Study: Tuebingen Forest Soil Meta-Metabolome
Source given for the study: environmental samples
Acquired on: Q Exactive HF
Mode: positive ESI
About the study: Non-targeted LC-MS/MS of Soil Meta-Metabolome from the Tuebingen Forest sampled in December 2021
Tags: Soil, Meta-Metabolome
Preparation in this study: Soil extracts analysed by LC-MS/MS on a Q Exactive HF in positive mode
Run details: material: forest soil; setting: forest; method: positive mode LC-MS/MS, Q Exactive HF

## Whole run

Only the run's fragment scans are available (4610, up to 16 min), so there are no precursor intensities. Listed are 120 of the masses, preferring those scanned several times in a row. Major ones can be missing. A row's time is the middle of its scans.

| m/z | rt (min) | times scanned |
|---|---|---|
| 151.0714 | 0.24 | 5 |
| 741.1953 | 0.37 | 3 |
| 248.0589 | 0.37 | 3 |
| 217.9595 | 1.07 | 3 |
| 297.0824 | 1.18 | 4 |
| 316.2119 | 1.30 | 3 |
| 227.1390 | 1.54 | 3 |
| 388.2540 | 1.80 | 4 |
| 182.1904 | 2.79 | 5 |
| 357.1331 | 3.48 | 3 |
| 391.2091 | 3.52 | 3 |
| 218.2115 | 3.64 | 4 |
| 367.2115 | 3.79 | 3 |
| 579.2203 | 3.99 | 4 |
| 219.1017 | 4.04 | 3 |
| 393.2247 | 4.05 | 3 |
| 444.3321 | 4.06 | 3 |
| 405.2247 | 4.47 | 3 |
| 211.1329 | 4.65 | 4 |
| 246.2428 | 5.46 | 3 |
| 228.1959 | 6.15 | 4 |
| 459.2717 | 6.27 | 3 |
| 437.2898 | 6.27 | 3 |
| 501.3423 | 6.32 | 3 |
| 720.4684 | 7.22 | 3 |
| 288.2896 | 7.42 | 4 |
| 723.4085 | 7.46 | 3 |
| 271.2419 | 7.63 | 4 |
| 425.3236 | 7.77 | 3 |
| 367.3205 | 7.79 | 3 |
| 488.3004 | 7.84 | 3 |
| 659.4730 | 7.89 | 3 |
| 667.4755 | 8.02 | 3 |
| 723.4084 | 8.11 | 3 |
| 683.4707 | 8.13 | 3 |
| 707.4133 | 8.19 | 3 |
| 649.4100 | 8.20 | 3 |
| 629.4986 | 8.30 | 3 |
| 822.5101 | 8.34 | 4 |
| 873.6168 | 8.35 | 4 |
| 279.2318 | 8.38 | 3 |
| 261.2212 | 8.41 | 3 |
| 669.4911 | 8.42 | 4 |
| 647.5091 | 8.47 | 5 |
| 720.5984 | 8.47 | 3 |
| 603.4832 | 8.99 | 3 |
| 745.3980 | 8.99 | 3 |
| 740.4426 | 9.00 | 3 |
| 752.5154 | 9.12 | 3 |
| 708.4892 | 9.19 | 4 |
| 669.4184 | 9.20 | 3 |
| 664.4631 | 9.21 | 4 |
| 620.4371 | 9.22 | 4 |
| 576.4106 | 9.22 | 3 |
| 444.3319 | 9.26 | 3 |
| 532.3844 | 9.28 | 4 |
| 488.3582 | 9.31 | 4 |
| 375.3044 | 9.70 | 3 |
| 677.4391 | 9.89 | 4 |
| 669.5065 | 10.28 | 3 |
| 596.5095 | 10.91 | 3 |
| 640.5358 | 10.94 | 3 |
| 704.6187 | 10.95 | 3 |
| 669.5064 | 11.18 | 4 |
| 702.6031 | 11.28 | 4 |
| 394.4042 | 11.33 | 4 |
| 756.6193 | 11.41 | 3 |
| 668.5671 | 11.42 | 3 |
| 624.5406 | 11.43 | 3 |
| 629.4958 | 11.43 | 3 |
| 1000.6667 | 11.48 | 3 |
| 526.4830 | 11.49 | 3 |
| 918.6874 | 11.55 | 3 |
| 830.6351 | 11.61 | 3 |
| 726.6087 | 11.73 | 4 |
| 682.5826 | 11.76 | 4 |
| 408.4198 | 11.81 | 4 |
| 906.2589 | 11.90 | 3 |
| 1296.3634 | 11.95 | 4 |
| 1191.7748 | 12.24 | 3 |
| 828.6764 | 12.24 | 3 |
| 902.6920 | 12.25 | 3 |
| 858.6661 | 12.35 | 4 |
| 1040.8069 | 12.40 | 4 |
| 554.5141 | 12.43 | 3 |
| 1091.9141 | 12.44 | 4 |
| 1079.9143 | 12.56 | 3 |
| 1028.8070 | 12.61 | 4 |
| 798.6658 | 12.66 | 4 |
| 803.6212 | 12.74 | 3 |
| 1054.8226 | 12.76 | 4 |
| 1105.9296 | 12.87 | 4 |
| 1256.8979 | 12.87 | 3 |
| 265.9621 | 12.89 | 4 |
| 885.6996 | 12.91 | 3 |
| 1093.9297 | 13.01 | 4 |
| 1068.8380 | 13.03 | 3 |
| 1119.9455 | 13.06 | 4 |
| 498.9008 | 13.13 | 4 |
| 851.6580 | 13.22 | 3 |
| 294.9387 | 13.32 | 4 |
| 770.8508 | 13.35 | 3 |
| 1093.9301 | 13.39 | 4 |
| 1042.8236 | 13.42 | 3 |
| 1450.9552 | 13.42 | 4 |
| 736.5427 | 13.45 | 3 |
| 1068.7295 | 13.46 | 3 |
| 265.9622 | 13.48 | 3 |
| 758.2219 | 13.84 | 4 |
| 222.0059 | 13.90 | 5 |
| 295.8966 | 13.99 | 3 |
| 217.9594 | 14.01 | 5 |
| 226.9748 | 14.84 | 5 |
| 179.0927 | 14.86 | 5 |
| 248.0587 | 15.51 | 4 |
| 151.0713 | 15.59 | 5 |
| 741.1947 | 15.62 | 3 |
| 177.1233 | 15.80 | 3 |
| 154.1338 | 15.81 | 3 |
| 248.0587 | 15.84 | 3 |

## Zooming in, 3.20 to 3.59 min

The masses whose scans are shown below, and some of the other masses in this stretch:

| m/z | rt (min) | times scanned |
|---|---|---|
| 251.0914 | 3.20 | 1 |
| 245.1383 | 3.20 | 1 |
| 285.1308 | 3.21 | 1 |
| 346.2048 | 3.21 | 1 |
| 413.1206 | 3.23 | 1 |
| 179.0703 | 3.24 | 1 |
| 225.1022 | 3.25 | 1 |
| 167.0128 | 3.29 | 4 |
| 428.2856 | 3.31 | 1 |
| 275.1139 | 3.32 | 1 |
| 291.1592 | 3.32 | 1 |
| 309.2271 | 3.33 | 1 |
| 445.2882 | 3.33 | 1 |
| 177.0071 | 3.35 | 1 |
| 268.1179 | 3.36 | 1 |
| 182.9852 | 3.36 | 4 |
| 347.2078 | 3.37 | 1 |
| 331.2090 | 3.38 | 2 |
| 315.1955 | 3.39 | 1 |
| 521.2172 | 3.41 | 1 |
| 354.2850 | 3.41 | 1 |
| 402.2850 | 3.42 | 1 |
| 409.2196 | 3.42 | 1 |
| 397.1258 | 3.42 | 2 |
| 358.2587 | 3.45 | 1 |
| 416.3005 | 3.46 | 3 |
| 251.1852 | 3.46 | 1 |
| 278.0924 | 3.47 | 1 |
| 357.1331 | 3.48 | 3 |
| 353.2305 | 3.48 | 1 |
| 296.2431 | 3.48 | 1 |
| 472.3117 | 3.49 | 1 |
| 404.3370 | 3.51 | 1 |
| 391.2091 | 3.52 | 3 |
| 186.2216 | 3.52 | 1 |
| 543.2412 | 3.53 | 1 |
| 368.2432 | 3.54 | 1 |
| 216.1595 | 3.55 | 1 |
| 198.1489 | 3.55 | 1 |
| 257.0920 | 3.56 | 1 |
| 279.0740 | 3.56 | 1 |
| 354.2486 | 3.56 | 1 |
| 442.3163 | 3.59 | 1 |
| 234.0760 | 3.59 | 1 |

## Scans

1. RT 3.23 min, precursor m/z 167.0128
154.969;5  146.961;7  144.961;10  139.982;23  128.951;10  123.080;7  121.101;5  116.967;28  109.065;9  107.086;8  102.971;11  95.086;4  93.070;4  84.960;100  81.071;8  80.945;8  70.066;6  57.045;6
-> No confident match or formula.

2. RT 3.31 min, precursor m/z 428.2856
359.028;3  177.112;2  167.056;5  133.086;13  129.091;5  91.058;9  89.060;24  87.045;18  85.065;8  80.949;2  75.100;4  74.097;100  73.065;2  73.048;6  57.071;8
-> Composition C19H42NO9+; not identified further. Confidence 0.97. Likely class: Organooxygen compounds.
Assigned peaks: 57.071 = C4H9+; 85.065 = C5H9O+; 87.045 = C4H7O2+; 89.060 = C4H9O2+; 129.091 = C7H13O2+; 167.056 = C5H11O6+

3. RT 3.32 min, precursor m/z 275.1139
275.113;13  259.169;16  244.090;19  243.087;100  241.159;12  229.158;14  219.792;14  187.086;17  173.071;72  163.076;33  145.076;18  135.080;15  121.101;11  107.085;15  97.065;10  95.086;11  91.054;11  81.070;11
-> Neutral losses: CH4O to 243.087. Small ions: 173.071 C10H9N2O+, 135.080 C9H11O+, 107.085 C8H11+, 97.065 C6H9O+, 95.086 C7H11+, 91.054 C7H7+, 81.070 C6H9+. Formula candidates: C13H15N4O3+ 0.48.

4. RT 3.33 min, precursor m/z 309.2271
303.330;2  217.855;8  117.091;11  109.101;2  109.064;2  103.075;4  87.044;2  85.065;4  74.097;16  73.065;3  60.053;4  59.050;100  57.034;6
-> Ion C15H33O6+, likely [M+H]+ of C15H32O6; structure open. Confidence 0.95.
Structure candidates for C15H32O6 [M+H]+, most likely first: PPG (5), CC(O)COC(C)COC(C)COC(C)COC(C)CO 0.28; CC(O)COCC(C)OC(C)COCC(C)OC(C)CO 0.08; CC(O)COC(C)COCC(C)OCC(C)OCC(C)O 0.04; OCCCOCCCOCCCOCCCOCCCO 0.03; none of these 0.57
Assigned peaks: 57.034 = C3H5O+; 59.050 = C3H7O+; 85.065 = C5H9O+; 117.091 = C6H13O2+

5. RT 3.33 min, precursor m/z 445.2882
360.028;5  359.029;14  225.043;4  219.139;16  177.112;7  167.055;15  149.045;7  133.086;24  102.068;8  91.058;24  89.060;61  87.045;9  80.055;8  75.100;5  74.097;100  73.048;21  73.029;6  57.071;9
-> Small ions: 89.060 C4H9O2+, 87.045 C4H7O2+, 74.097 C4H12N+. Commonly read as 89.060 (polyethylene glycol unit), though other structures fit.

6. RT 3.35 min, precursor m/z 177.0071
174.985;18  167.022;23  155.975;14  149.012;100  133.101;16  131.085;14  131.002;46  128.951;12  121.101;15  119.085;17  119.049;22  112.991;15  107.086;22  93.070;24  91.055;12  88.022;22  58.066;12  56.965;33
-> Neutral losses: CO to 149.012, CH2O2 to 131.002, CH2O2 + H2O to 112.991.

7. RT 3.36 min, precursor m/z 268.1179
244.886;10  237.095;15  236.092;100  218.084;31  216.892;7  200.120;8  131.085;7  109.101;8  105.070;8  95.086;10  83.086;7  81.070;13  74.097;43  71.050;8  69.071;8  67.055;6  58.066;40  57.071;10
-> Composition C13H18NO5+; not identified further. Confidence 0.96.
Assigned peaks: 57.071 = C4H9+; 58.066 = C3H8N+; 67.055 = C5H7+; 69.071 = C5H9+; 71.050 = C4H7O+; 74.097 = C4H12N+; 81.070 = C6H9+; 83.086 = C6H11+; 95.086 = C7H11+; 105.070 = C8H9+; 109.101 = C8H13+; 131.085 = C10H11+; 236.092 = C12H14NO4+ (CH4O lost)

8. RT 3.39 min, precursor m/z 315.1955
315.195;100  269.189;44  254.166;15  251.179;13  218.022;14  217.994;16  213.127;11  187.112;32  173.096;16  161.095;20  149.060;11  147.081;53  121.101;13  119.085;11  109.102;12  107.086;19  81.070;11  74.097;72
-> Composition C20H27O3+; not identified further. Confidence 1.00.
Structure candidates for C20H26O3 [M+H]+, most likely first: 12-Oxograndiflorenic acid, C=C1CC23CCC4C(C)(C(=O)O)CCCC4(C)C2=CC(=O)C1C3 0.06; CC(C)c1ccc2c(c1)C(=O)CC1C(C)(C(=O)O)CCCC21C 0.06; none of these 0.88
Assigned peaks: 81.070 = C6H9+; 107.086 = C8H11+; 109.102 = C8H13+; 119.085 = C9H11+; 147.081 = C10H11O+; 149.060 = C9H9O2+; 161.095 = C11H13O+; 173.096 = C12H13O+; 187.112 = C13H15O+; 213.127 = C15H17O+; 251.179 = C19H23+ (CH2O2 + H2O lost); 254.166 = C18H22O+•; 269.189 = C19H25O+ (CH2O2 lost); 315.195 = C20H27O3+ precursor

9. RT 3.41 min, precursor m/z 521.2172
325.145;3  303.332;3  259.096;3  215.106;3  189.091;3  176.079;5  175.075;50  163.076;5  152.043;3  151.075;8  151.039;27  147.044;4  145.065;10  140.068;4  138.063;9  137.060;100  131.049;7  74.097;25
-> Small ions: 151.075 C9H11O2+, 151.039 C8H7O3+, 74.097 C4H12N+.

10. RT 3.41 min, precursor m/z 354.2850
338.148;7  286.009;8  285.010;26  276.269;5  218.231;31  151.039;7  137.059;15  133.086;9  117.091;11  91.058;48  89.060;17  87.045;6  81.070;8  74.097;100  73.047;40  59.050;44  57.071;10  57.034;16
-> Best ion formula, uncertain: C17H40NO6+. A better scan would help confirm this. Confidence 0.89.
Assigned peaks: 57.034 = C3H5O+; 57.071 = C4H9+; 59.050 = C3H7O+; 81.070 = C6H9+; 87.045 = C4H7O2+; 89.060 = C4H9O2+; 117.091 = C6H13O2+; 137.059 = C8H9O2+

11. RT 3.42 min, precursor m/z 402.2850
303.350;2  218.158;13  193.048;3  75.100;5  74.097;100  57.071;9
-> Best ion formula, uncertain: C21H40NO6+. This ion alone may not settle the call. Confidence 0.73.
Assigned peaks: 57.071 = C4H9+; 74.097 = C4H12N+

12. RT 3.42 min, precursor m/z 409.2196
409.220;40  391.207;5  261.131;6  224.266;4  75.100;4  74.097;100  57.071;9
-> Best ion formula, uncertain: C20H34NaO7+. This ion alone may not settle the call. Much of the strong signal is not assigned to this ion.

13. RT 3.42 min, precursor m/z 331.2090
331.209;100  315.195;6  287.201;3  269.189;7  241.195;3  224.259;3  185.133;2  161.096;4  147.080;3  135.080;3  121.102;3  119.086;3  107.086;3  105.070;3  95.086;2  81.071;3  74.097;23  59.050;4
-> Appears at about the same time as scan 4, and the two masses fit one molecule, C15H32O6, as [M+H]+ there and [M+Na]+ here. That would make the ion C15H32NaO6+.

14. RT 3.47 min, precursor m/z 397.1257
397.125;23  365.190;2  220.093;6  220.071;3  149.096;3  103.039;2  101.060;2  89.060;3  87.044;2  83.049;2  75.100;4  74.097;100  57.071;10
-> Composition C20H22NaO7+; not identified further. This ion alone may not settle the call. Much of the strong signal is not assigned to this ion.

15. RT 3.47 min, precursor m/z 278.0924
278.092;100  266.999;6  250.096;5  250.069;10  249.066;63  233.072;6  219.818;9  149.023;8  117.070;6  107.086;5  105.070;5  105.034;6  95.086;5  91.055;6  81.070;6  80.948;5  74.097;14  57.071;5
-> Best ion formula, uncertain: C16H12N3O2+. Confidence 0.84.
Structure candidates for C16H11N3O2 [M+H]+, most likely first: Sclerotigenin, O=c1c2ccccc2nc2n1-c1ccccc1C(O)=NC2 0.38; none of these 0.62
Assigned peaks: 91.055 = C7H7+; 105.034 = C7H5O+; 233.072 = C15H9N2O+ (CH3NO lost); 249.066 = C15H9N2O2+ (CH3N lost); 278.092 = C16H12N3O2+ precursor

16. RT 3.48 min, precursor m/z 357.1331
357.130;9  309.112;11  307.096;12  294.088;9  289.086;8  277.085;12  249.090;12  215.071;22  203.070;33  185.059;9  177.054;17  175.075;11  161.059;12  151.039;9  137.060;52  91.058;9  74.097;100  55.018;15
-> Ion C20H21O6+, likely [M+H]+ of C20H20O6; structure open. Confidence 0.82.
Assigned peaks: 55.018 = C3H3O+; 137.060 = C8H9O2+; 151.039 = C8H7O3+; 161.059 = C10H9O2+; 175.075 = C11H11O2+; 177.054 = C10H9O3+; 185.059 = C12H9O2+; 203.070 = C12H11O3+; 215.071 = C13H11O3+; 289.086 = C19H13O3+; 309.112 = C19H17O4+ (CH4O2 lost); 357.130 = C20H21O6+ precursor

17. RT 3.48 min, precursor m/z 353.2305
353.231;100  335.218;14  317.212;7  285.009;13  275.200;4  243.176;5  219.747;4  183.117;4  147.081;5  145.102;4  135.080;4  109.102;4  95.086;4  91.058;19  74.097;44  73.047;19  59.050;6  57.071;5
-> Small ions: 135.080 C9H11O+, 109.102 C8H13+, 74.097 C4H12N+.

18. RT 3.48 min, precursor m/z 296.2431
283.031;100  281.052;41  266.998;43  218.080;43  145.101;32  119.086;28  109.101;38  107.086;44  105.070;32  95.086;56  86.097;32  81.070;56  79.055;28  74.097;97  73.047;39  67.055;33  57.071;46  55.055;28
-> Small ions: 107.086 C8H11+, 95.086 C7H11+, 86.097 C5H12N+, 81.070 C6H9+, 79.055 C6H7+, 67.055 C5H7+. Commonly read as 86.097 (leucine or isoleucine immonium), though other structures fit.

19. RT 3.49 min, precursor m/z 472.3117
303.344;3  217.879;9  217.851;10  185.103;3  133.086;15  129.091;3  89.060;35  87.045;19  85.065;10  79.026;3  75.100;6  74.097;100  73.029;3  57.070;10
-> Small ions: 89.060 C4H9O2+, 87.045 C4H7O2+, 85.065 C5H9O+. Commonly read as 89.060 (polyethylene glycol unit), though other structures fit.

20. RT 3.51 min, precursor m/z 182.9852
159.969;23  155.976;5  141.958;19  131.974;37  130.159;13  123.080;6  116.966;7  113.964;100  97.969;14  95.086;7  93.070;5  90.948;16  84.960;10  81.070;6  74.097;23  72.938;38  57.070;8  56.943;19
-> Likely inorganic or metal-containing ion. Confidence 0.80.

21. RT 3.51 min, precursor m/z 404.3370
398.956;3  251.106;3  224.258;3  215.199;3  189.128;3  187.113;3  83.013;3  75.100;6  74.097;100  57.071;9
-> Best ion formula, uncertain: C22H46NO5+. Confidence 0.83.
Assigned peaks: 57.071 = C4H9+; 74.097 = C4H12N+

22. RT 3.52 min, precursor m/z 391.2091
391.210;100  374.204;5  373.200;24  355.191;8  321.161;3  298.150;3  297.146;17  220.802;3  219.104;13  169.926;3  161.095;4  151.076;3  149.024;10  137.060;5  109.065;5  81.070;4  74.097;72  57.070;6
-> Ion C20H32NaO6+, likely [M+Na]+ of C20H32O6; structure open.

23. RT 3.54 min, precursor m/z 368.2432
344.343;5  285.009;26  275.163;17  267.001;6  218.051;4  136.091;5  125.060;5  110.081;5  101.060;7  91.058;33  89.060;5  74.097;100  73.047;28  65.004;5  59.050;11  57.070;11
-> Composition C20H34NO5+; not identified further. A better scan would help confirm this. Confidence 0.96.
Assigned peaks: 57.070 = C4H9+; 59.050 = C3H7O+; 101.060 = C5H9O2+; 125.060 = C7H9O2+

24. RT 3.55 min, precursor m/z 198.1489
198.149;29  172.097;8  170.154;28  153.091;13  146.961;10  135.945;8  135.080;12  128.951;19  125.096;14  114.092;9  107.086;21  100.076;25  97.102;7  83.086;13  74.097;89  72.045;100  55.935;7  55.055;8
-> Composition C11H20NO2+; not identified further. Confidence 0.96.
Assigned peaks: 55.055 = C4H7+; 72.045 = C3H6NO+; 74.097 = C4H12N+; 83.086 = C6H11+; 97.102 = C7H13+; 100.076 = C5H10NO+ (C6H10O lost); 107.086 = C8H11+ (C3H9NO2 lost); 114.092 = C6H12NO+ (C5H8O lost); 125.096 = C8H13O+ (C3H7NO lost); 135.080 = C9H11O+; 153.091 = C9H13O2+ (C2H7N lost); 170.154 = C10H20NO+ (CO lost); 198.149 = C11H20NO2+ precursor

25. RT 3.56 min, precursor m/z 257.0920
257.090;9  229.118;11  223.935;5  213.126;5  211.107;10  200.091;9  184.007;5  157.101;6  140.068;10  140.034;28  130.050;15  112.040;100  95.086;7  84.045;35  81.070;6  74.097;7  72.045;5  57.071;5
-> Ion C14H13N2O3+, likely [M+H]+ of C14H12N2O3; structure open. Confidence 0.80.
Assigned peaks: 72.045 = C3H6NO+; 81.070 = C6H9+; 84.045 = C4H6NO+; 112.040 = C5H6NO2+; 130.050 = C5H8NO3+; 140.034 = C6H6NO3+; 157.101 = C12H13+ (C2N2O3 lost); 257.090 = C14H13N2O3+ precursor

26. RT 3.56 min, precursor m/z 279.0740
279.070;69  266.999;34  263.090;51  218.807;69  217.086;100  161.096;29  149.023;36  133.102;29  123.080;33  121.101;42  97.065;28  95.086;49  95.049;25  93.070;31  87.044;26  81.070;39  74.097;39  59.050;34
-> Elutes with scan 25, and together they fit one molecule, C14H12N2O3, as [M+H]+ there and [M+Na]+ here. From this scan alone: Small ions: 149.023 C8H5O3+, 123.080 C8H11O+, 97.065 C6H9O+, 95.086 C7H11+, 95.049 C6H7O+, 93.070 C7H9+, 87.044 C4H7O2+, 81.070 C6H9+, 74.097 C4H12N+. Commonly read as 149.023 (phthalate), though other structures fit.

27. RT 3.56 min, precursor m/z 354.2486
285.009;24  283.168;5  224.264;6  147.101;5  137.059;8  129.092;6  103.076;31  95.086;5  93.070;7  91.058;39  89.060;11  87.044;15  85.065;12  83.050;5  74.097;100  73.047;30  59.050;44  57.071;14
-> Composition C16H36NO7+; not identified further. Confidence 0.93.
Assigned peaks: 57.071 = C4H9+; 59.050 = C3H7O+; 83.050 = C5H7O+; 85.065 = C5H9O+; 87.044 = C4H7O2+; 89.060 = C4H9O2+; 93.070 = C7H9+; 95.086 = C7H11+; 103.076 = C5H11O2+; 129.092 = C7H13O2+; 137.059 = C8H9O2+; 147.101 = C7H15O3+

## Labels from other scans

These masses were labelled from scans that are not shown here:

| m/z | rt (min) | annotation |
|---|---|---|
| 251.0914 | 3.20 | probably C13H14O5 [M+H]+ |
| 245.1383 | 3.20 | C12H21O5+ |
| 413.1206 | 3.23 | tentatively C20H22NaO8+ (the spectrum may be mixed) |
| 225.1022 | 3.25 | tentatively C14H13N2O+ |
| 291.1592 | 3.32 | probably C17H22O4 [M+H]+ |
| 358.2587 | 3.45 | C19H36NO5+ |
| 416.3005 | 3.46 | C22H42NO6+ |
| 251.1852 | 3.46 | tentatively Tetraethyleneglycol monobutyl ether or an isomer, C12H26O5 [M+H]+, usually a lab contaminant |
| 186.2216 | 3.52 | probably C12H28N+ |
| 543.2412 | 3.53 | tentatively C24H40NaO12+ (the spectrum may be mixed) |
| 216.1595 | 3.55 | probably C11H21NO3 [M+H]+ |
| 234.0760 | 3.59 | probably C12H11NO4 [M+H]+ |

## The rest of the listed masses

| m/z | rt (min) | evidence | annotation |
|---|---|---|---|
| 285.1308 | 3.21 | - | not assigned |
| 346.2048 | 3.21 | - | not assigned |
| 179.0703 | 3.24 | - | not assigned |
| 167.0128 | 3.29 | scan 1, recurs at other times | not assigned (perhaps background, or a peak's tail) |
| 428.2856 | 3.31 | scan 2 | C19H42NO9+ |
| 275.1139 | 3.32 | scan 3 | not assigned |
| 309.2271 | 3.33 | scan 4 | probably C15H32O6 [M+H]+ |
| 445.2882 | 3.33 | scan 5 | not assigned |
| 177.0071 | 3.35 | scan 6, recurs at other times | not assigned (perhaps background, or a peak's tail) |
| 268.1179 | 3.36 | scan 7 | C13H18NO5+ |
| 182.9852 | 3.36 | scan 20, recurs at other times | probably an inorganic or metal-containing ion (perhaps background, or a peak's tail) |
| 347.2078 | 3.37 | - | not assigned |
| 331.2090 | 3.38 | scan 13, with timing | probably [M+Na]+ of the molecule that gives 309.2271 (C15H32O6) |
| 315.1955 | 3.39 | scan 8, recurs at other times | C20H27O3+ (perhaps background, or a peak's tail) |
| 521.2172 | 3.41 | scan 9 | not assigned |
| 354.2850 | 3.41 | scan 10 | tentatively C17H40NO6+ |
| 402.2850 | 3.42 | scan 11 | tentatively C21H40NO6+ |
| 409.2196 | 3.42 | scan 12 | tentatively C20H34NaO7+ (the spectrum may be mixed) |
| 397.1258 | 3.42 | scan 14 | probably C20H22NaO7+ (the spectrum may be mixed) |
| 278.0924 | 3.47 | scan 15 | tentatively C16H12N3O2+ |
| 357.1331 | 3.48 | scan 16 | probably C20H20O6 [M+H]+ |
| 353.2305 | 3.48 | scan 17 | not assigned |
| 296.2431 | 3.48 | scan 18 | not assigned |
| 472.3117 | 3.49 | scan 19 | not assigned |
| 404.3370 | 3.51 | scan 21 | tentatively C22H46NO5+ |
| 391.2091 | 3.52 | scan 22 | probably C20H32O6 [M+Na]+ |
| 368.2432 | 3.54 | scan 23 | probably C20H34NO5+ |
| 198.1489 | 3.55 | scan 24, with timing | probably [M+H-H2O]+ of the molecule that gives 216.1595 (C11H21NO3) |
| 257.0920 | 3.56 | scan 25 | probably C14H12N2O3 [M+H]+ |
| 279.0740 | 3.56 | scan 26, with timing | probably [M+Na]+ of the molecule that gives 257.0920 (C14H12N2O3) |
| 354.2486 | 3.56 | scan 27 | C16H36NO7+ |
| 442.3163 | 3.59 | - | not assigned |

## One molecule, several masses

- At 3.33 min, 2 masses probably come from one molecule, C15H32O6: 309.2271 [M+H]+ and 331.2090 [M+Na]+.
- At 3.55 min, 2 masses probably come from one molecule, C11H21NO3: 216.1595 [M+H]+ and 198.1489 [M+H-H2O]+.
- At 3.56 min, 2 masses probably come from one molecule, C14H12N2O3: 257.0920 [M+H]+ and 279.0740 [M+Na]+.